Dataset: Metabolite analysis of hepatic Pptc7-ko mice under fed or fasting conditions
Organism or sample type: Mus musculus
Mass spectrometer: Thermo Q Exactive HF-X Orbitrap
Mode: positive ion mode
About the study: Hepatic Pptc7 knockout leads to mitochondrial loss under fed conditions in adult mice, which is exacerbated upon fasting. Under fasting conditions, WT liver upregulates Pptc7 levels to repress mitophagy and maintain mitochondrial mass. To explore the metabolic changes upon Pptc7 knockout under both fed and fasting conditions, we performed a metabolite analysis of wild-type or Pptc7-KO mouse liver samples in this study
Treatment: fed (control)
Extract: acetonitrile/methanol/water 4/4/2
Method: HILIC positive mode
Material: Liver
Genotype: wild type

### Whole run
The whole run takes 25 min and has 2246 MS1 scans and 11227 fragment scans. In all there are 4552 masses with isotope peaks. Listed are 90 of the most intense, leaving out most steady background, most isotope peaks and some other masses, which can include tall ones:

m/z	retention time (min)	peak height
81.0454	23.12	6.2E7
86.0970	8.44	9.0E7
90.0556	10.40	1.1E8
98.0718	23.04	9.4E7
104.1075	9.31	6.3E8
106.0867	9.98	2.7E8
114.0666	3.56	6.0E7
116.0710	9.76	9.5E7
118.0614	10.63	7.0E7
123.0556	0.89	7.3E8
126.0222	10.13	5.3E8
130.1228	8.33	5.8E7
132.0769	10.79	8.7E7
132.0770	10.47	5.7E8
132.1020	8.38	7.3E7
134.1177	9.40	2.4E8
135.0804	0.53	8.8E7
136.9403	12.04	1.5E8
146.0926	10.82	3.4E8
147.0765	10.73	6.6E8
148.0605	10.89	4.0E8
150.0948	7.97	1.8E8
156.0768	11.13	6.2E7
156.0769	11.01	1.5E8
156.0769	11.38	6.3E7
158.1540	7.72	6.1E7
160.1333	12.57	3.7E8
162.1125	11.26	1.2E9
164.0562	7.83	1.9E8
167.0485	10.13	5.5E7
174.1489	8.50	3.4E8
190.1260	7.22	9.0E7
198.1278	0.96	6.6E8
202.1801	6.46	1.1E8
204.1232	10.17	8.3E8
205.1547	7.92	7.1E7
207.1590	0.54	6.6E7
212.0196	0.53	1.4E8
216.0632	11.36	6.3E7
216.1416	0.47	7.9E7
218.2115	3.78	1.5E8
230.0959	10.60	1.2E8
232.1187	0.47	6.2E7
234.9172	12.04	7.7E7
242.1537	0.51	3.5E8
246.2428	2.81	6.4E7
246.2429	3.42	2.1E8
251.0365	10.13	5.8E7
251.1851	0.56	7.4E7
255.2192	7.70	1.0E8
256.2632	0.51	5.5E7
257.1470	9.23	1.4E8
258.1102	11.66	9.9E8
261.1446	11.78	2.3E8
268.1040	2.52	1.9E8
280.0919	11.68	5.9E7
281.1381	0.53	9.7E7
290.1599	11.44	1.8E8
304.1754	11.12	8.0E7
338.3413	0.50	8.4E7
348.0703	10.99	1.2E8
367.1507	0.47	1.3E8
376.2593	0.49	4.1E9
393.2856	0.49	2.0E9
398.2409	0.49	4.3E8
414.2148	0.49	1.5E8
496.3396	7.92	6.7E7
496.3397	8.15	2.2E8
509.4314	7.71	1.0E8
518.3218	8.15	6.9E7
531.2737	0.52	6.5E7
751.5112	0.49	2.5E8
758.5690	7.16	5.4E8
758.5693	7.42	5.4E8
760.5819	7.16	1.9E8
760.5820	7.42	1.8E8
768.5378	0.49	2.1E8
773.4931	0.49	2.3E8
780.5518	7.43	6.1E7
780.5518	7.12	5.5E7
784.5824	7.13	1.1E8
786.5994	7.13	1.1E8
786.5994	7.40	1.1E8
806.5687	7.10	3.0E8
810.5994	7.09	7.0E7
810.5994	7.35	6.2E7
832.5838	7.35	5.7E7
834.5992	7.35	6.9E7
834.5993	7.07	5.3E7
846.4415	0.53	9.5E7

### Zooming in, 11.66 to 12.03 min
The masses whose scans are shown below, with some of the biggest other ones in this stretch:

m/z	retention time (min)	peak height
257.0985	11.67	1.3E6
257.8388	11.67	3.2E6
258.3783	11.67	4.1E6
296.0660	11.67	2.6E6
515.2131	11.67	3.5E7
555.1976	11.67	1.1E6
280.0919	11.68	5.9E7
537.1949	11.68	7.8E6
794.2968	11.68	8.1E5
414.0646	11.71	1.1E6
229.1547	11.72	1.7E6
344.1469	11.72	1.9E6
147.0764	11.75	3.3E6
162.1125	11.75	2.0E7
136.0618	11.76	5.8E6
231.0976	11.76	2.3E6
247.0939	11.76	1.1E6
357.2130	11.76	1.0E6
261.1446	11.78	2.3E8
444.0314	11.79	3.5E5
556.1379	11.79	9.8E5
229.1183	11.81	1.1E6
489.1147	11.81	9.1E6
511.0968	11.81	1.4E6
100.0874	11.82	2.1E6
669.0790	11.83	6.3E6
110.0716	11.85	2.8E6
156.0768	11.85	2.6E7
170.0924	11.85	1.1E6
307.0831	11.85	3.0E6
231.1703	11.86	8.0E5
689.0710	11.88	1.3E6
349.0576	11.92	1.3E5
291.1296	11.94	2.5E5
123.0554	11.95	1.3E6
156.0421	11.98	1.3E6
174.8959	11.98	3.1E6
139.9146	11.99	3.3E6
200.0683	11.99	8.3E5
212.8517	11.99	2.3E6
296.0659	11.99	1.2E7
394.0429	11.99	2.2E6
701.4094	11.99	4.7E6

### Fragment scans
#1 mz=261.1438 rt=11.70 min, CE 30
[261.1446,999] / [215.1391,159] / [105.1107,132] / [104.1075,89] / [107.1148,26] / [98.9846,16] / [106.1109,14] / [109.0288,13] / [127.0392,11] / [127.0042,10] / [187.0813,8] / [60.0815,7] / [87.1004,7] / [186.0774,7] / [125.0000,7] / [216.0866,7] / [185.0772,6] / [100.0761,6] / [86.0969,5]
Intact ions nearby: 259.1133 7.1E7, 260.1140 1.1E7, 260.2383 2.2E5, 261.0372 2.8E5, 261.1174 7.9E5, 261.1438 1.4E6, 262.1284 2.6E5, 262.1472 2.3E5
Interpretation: Ion formula C11H21N2O5+; adduct and structure open. Estimated probability 0.97. Class: Carboxylic acids and derivatives. This scan alone may not settle the call.
Peaks:
  m/z 60.0815 C3H10N+
  m/z 104.1075 C5H14NO+ (loss of C6H7NO4)
  m/z 109.0288 C6H5O2+
  m/z 127.0392 C6H7O3+ (loss of C5H14N2O2)
  m/z 186.0774 C8H12NO4+ (loss of C3H9NO)
  m/z 215.1391 C10H19N2O3+ (loss of CH2O2)
  m/z 216.0866 C9H14NO5+ (loss of C2H7N)
  m/z 261.1446 precursor

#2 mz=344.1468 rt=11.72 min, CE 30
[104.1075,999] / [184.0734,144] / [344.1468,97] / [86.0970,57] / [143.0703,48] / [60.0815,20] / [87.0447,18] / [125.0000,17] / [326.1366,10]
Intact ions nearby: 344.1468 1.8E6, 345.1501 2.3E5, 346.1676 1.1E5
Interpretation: Tentatively the lipid LPC 4:0;O (C12H26NO8P, [M+H]+). Estimated probability 0.69.
Peaks:
  m/z 86.0970 C5H12N+
  m/z 104.1075 C5H14NO+
  m/z 143.0703 C7H11O3+
  m/z 184.0734 C5H15NO4P+ (loss of C7H12O4)
  m/z 344.1468 precursor

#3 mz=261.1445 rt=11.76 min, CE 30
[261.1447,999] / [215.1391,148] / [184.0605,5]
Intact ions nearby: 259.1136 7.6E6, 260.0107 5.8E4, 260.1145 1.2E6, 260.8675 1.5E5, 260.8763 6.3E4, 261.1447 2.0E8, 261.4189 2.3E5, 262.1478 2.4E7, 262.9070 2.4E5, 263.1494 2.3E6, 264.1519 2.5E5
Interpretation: C11H21N2O5+; most likely C11H20N2O5 as [M+H]+. No structure assigned. Estimated probability 0.95. Class: Carboxylic acids and derivatives.
Possible structures for C11H20N2O5 [M+H]+ (probability):
  0.14 CC(=O)NCCCCNC(CCC(=O)O)C(=O)O
  0.86 other
Peaks:
  m/z 215.1391 C10H19N2O3+ (loss of CH2O2)
  m/z 261.1447 precursor

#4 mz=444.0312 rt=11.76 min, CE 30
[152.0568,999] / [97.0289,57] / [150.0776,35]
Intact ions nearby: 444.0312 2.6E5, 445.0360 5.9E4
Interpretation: C10H16N5O11P2+; most likely C10H15N5O11P2 as [M+H]+. No structure assigned. Estimated probability 0.98.
Peaks:
  m/z 97.0289 C5H5O2+
  m/z 152.0568 C5H6N5O+

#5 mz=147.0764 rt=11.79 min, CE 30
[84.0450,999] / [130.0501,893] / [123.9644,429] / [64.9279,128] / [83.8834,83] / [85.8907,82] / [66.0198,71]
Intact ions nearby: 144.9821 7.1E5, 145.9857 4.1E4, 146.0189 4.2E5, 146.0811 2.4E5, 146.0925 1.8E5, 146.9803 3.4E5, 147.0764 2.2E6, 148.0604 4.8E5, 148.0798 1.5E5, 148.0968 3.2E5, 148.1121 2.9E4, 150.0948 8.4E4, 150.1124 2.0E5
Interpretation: [M+H]+ of C5H10N2O3, probably Glutamine, NC(=O)CCC(N)C(=O)O. Estimated probability 0.90. Class: Carboxylic acids and derivatives.
Possible structures for C5H10N2O3 [M+H]+ (probability):
  0.90 Glutamine, NC(=O)CCC(N)C(=O)O
  0.10 other
Peaks:
  m/z 84.0450 C4H6NO+ (loss of CH5NO2)
  m/z 130.0501 C5H8NO3+ (loss of NH3)

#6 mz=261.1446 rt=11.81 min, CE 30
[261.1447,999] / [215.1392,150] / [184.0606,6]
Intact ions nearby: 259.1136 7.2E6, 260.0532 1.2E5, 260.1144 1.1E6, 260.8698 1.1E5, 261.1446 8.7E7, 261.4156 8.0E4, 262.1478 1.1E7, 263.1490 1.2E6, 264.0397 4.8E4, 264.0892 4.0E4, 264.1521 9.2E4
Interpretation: C11H21N2O5+; most likely C11H20N2O5 as [M+H]+. No structure assigned. Estimated probability 0.95. Class: Carboxylic acids and derivatives.
Possible structures for C11H20N2O5 [M+H]+ (probability):
  0.14 CC(=O)NCCCCNC(CCC(=O)O)C(=O)O
  0.86 other
Peaks:
  m/z 215.1392 C10H19N2O3+ (loss of CH2O2)
  m/z 261.1447 precursor

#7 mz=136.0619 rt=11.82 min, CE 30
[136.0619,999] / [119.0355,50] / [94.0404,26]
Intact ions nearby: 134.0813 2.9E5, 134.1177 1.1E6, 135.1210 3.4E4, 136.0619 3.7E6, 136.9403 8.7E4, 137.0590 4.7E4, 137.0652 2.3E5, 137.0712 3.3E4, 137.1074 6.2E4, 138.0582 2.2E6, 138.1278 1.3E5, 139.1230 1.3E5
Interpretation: Ion formula C5H6N5+; adduct and structure open. May be an in-source fragment. Estimated probability 1.00.
Peaks:
  m/z 94.0404 C4H4N3+ (loss of CH2N2)
  m/z 119.0355 C5H3N4+ (loss of NH3)
  m/z 136.0619 precursor

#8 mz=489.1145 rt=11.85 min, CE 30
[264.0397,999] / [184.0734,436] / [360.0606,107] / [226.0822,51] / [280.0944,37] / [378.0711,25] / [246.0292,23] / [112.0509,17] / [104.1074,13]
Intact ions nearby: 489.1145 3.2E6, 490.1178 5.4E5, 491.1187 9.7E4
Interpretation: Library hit: Citicoline; C14H27N4O11P2; [M]+; C[N+](C)(C)CCOP(=O)(O)OP(=O)(O)OCC1OC(n2ccc(N)nc2=O)C(O)C1O.
Peaks:
  m/z 104.1074 C5H14NO+ choline
  m/z 112.0509 C4H6N3O+ from *n1ccc(N)nc1=O
  m/z 184.0734 C5H15NO4P+ phosphocholine head group
  m/z 226.0822 C9H12N3O4+ from *CC1OC(n2ccc(N)nc2=O)C(O)C1O
  m/z 246.0292 C5H14NO6P2+
  m/z 264.0397 C5H16NO7P2+

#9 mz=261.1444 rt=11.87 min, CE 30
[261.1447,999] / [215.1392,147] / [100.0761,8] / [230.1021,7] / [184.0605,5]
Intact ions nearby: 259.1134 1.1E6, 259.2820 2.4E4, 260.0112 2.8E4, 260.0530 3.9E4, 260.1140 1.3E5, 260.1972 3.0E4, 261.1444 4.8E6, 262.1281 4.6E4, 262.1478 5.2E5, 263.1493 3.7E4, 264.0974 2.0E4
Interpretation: C11H21N2O5+; most likely C11H20N2O5 as [M+H]+. No structure assigned. Estimated probability 0.95. Class: Carboxylic acids and derivatives.
Possible structures for C11H20N2O5 [M+H]+ (probability):
  0.14 CC(=O)NCCCCNC(CCC(=O)O)C(=O)O
  0.86 other
Peaks:
  m/z 100.0761 C5H10NO+ (loss of C6H11NO4)
  m/z 215.1392 C10H19N2O3+ (loss of CH2O2)
  m/z 230.1021 C10H16NO5+ (loss of CH5N)
  m/z 261.1447 precursor

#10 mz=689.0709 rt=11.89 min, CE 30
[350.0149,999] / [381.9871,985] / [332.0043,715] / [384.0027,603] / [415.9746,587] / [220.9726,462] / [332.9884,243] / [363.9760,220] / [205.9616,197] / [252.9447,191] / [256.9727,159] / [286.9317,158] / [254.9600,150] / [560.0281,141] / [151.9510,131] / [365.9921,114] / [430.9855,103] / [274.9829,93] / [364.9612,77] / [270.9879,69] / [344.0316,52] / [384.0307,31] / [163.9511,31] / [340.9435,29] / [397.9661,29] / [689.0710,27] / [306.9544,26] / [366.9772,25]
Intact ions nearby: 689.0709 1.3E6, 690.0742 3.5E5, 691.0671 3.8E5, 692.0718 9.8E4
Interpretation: Reads as inorganic or metal-containing ion. Estimated probability 0.80.

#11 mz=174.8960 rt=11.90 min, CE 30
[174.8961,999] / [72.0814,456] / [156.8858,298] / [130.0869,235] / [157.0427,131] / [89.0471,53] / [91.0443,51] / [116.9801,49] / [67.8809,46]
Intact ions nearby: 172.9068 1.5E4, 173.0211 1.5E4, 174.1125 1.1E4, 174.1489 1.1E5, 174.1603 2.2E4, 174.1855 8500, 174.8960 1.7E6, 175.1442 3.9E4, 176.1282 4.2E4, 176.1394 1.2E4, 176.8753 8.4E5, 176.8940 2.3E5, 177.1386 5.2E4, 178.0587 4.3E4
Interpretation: Neutral losses: H2O to 156.8858. No formula scored well. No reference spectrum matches.

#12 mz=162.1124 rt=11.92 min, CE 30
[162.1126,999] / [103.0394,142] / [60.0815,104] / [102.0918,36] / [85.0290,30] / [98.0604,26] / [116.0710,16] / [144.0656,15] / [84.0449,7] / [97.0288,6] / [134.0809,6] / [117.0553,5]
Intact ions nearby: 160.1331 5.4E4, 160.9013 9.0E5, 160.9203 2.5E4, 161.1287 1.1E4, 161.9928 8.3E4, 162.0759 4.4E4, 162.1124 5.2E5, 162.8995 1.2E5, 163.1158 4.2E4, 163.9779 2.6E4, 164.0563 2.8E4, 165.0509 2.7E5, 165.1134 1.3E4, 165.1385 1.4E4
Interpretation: Ion formula C7H16NO3+; adduct and structure open. Estimated probability 1.00.
Peaks:
  m/z 60.0815 C3H10N+ (loss of C4H6O3)
  m/z 84.0449 C4H6NO+
  m/z 85.0290 C4H5O2+
  m/z 98.0604 C5H8NO+
  m/z 102.0918 C5H12NO+ (loss of C2H4O2)
  m/z 103.0394 C4H7O3+ (loss of C3H9N)
  m/z 116.0710 C5H10NO2+ (loss of C2H6O)
  m/z 134.0809 C5H12NO3+ (loss of C2H4)
  m/z 162.1126 precursor

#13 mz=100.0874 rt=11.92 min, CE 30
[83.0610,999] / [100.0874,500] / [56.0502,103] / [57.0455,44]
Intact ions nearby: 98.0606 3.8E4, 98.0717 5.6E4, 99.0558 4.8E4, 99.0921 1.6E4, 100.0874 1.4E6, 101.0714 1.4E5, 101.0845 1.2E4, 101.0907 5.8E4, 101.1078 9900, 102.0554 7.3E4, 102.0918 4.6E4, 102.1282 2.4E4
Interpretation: C4H10N3+; most likely C4H9N3 as [M+H]+. No structure assigned. Estimated probability 0.80.
Peaks:
  m/z 56.0502 C3H6N+ (loss of CH4N2)
  m/z 57.0455 C2H5N2+ (loss of C2H5N)
  m/z 83.0610 C4H7N2+ (loss of NH3)
  m/z 100.0874 precursor

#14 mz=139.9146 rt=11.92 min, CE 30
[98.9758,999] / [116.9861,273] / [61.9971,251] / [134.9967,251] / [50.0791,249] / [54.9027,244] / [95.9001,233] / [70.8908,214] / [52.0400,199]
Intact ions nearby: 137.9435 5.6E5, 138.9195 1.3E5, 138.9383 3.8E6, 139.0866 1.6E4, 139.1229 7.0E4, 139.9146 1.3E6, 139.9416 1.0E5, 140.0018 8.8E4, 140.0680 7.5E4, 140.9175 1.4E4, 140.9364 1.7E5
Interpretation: Reads as inorganic or metal-containing ion. Estimated probability 0.65.

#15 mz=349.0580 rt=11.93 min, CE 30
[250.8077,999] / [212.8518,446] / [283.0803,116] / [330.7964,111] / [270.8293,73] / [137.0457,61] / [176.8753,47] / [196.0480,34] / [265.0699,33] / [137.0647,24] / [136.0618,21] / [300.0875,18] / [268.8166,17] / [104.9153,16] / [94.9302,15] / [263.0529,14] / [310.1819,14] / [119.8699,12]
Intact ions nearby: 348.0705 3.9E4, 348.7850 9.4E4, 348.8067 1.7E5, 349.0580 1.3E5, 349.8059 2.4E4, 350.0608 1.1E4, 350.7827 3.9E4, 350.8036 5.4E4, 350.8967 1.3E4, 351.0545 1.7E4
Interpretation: Reads as inorganic or metal-containing ion. Estimated probability 0.80. The spectrum may be mixed.

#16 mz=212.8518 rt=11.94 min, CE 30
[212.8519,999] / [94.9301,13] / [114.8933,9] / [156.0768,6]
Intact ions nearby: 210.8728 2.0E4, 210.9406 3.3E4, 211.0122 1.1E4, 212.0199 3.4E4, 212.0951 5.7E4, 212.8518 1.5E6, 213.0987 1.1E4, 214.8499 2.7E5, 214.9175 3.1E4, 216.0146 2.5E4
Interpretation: Reads as inorganic or metal-containing ion. This scan alone may not settle the call. Estimated probability 0.78.

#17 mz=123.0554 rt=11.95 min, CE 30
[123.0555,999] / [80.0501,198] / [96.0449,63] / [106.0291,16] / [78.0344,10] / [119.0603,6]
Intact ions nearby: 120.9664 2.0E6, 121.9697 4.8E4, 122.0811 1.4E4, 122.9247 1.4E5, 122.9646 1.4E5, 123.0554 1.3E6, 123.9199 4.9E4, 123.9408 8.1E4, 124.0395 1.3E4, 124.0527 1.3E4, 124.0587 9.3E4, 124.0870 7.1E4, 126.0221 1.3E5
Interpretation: Tentatively Nicotinamide, NC(=O)c1cccnc1 (C6H6N2O, [M+H]+). Estimated probability 0.64. Class: Pyridines and derivatives.
Possible structures for C6H6N2O [M+H]+ (probability):
  0.64 Nicotinamide, NC(=O)c1cccnc1
  0.36 other
Peaks:
  m/z 78.0344 C5H4N+ (loss of CH3NO)
  m/z 80.0501 C5H6N+ (loss of HNCO)
  m/z 96.0449 C5H6NO+ (loss of HCN)
  m/z 106.0291 C6H4NO+ (loss of NH3)
  m/z 123.0555 precursor

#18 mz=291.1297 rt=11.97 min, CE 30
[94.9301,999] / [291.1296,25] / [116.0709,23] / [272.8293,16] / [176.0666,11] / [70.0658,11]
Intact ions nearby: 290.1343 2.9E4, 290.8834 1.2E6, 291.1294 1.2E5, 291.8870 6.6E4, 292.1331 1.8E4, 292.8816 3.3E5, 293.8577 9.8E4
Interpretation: Ion formula C10H19N4O6+; adduct and structure open. Much of the strong signal is not assigned to this ion. The spectrum may be mixed.

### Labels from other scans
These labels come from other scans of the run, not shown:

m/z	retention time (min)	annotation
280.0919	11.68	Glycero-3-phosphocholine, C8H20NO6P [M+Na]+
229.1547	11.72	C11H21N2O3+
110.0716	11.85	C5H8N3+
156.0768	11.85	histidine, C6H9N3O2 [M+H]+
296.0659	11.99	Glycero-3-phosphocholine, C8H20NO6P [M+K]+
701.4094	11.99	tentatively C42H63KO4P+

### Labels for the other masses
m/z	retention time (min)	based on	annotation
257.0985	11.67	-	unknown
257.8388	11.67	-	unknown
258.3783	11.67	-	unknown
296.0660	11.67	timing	probably [M+K]+ of the molecule that gives 280.0919 (Glycero-3-phosphocholine)
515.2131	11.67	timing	probably [2M+H]+ of the molecule that gives 280.0919 (Glycero-3-phosphocholine)
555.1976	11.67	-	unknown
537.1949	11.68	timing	probably [2M+Na]+ of the molecule that gives 280.0919 (Glycero-3-phosphocholine)
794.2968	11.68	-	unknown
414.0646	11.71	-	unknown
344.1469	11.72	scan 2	tentatively LPC 4:0;O, C12H26NO8P [M+H]+
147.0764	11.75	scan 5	likely Glutamine, C5H10N2O3 [M+H]+
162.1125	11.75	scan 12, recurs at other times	C7H16NO3+ (perhaps background, or a peak's tail)
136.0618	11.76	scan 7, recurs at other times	C5H6N5+ (perhaps background, or a peak's tail)
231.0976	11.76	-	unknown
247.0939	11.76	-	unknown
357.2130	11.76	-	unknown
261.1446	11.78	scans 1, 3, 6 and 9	probably C11H20N2O5 [M+H]+
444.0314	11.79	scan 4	probably C10H15N5O11P2 [M+H]+
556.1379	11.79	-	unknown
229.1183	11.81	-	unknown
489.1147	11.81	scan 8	putatively Citicoline, C14H27N4O11P2 [M]+
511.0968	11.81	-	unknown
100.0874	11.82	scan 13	probably C4H9N3 [M+H]+
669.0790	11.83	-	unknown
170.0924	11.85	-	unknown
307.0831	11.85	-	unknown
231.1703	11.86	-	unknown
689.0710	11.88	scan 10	probably an inorganic or metal-containing ion
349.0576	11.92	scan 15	probably an inorganic or metal-containing ion
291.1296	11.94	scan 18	probably C10H19N4O6+ (the spectrum may be mixed)
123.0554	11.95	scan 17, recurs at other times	tentatively Nicotinamide, C6H6N2O [M+H]+ (perhaps background, or a peak's tail)
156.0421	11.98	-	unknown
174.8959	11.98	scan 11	unknown
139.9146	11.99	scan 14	probably an inorganic or metal-containing ion
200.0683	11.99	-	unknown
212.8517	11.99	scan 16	probably an inorganic or metal-containing ion
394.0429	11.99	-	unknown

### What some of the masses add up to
- At 11.68 min, 4 masses probably come from one molecule, Glycero-3-phosphocholine (C8H20NO6P): 280.0919 [M+Na]+, 296.0660 [M+K]+, 515.2131 [2M+H]+ and 537.1949 [2M+Na]+.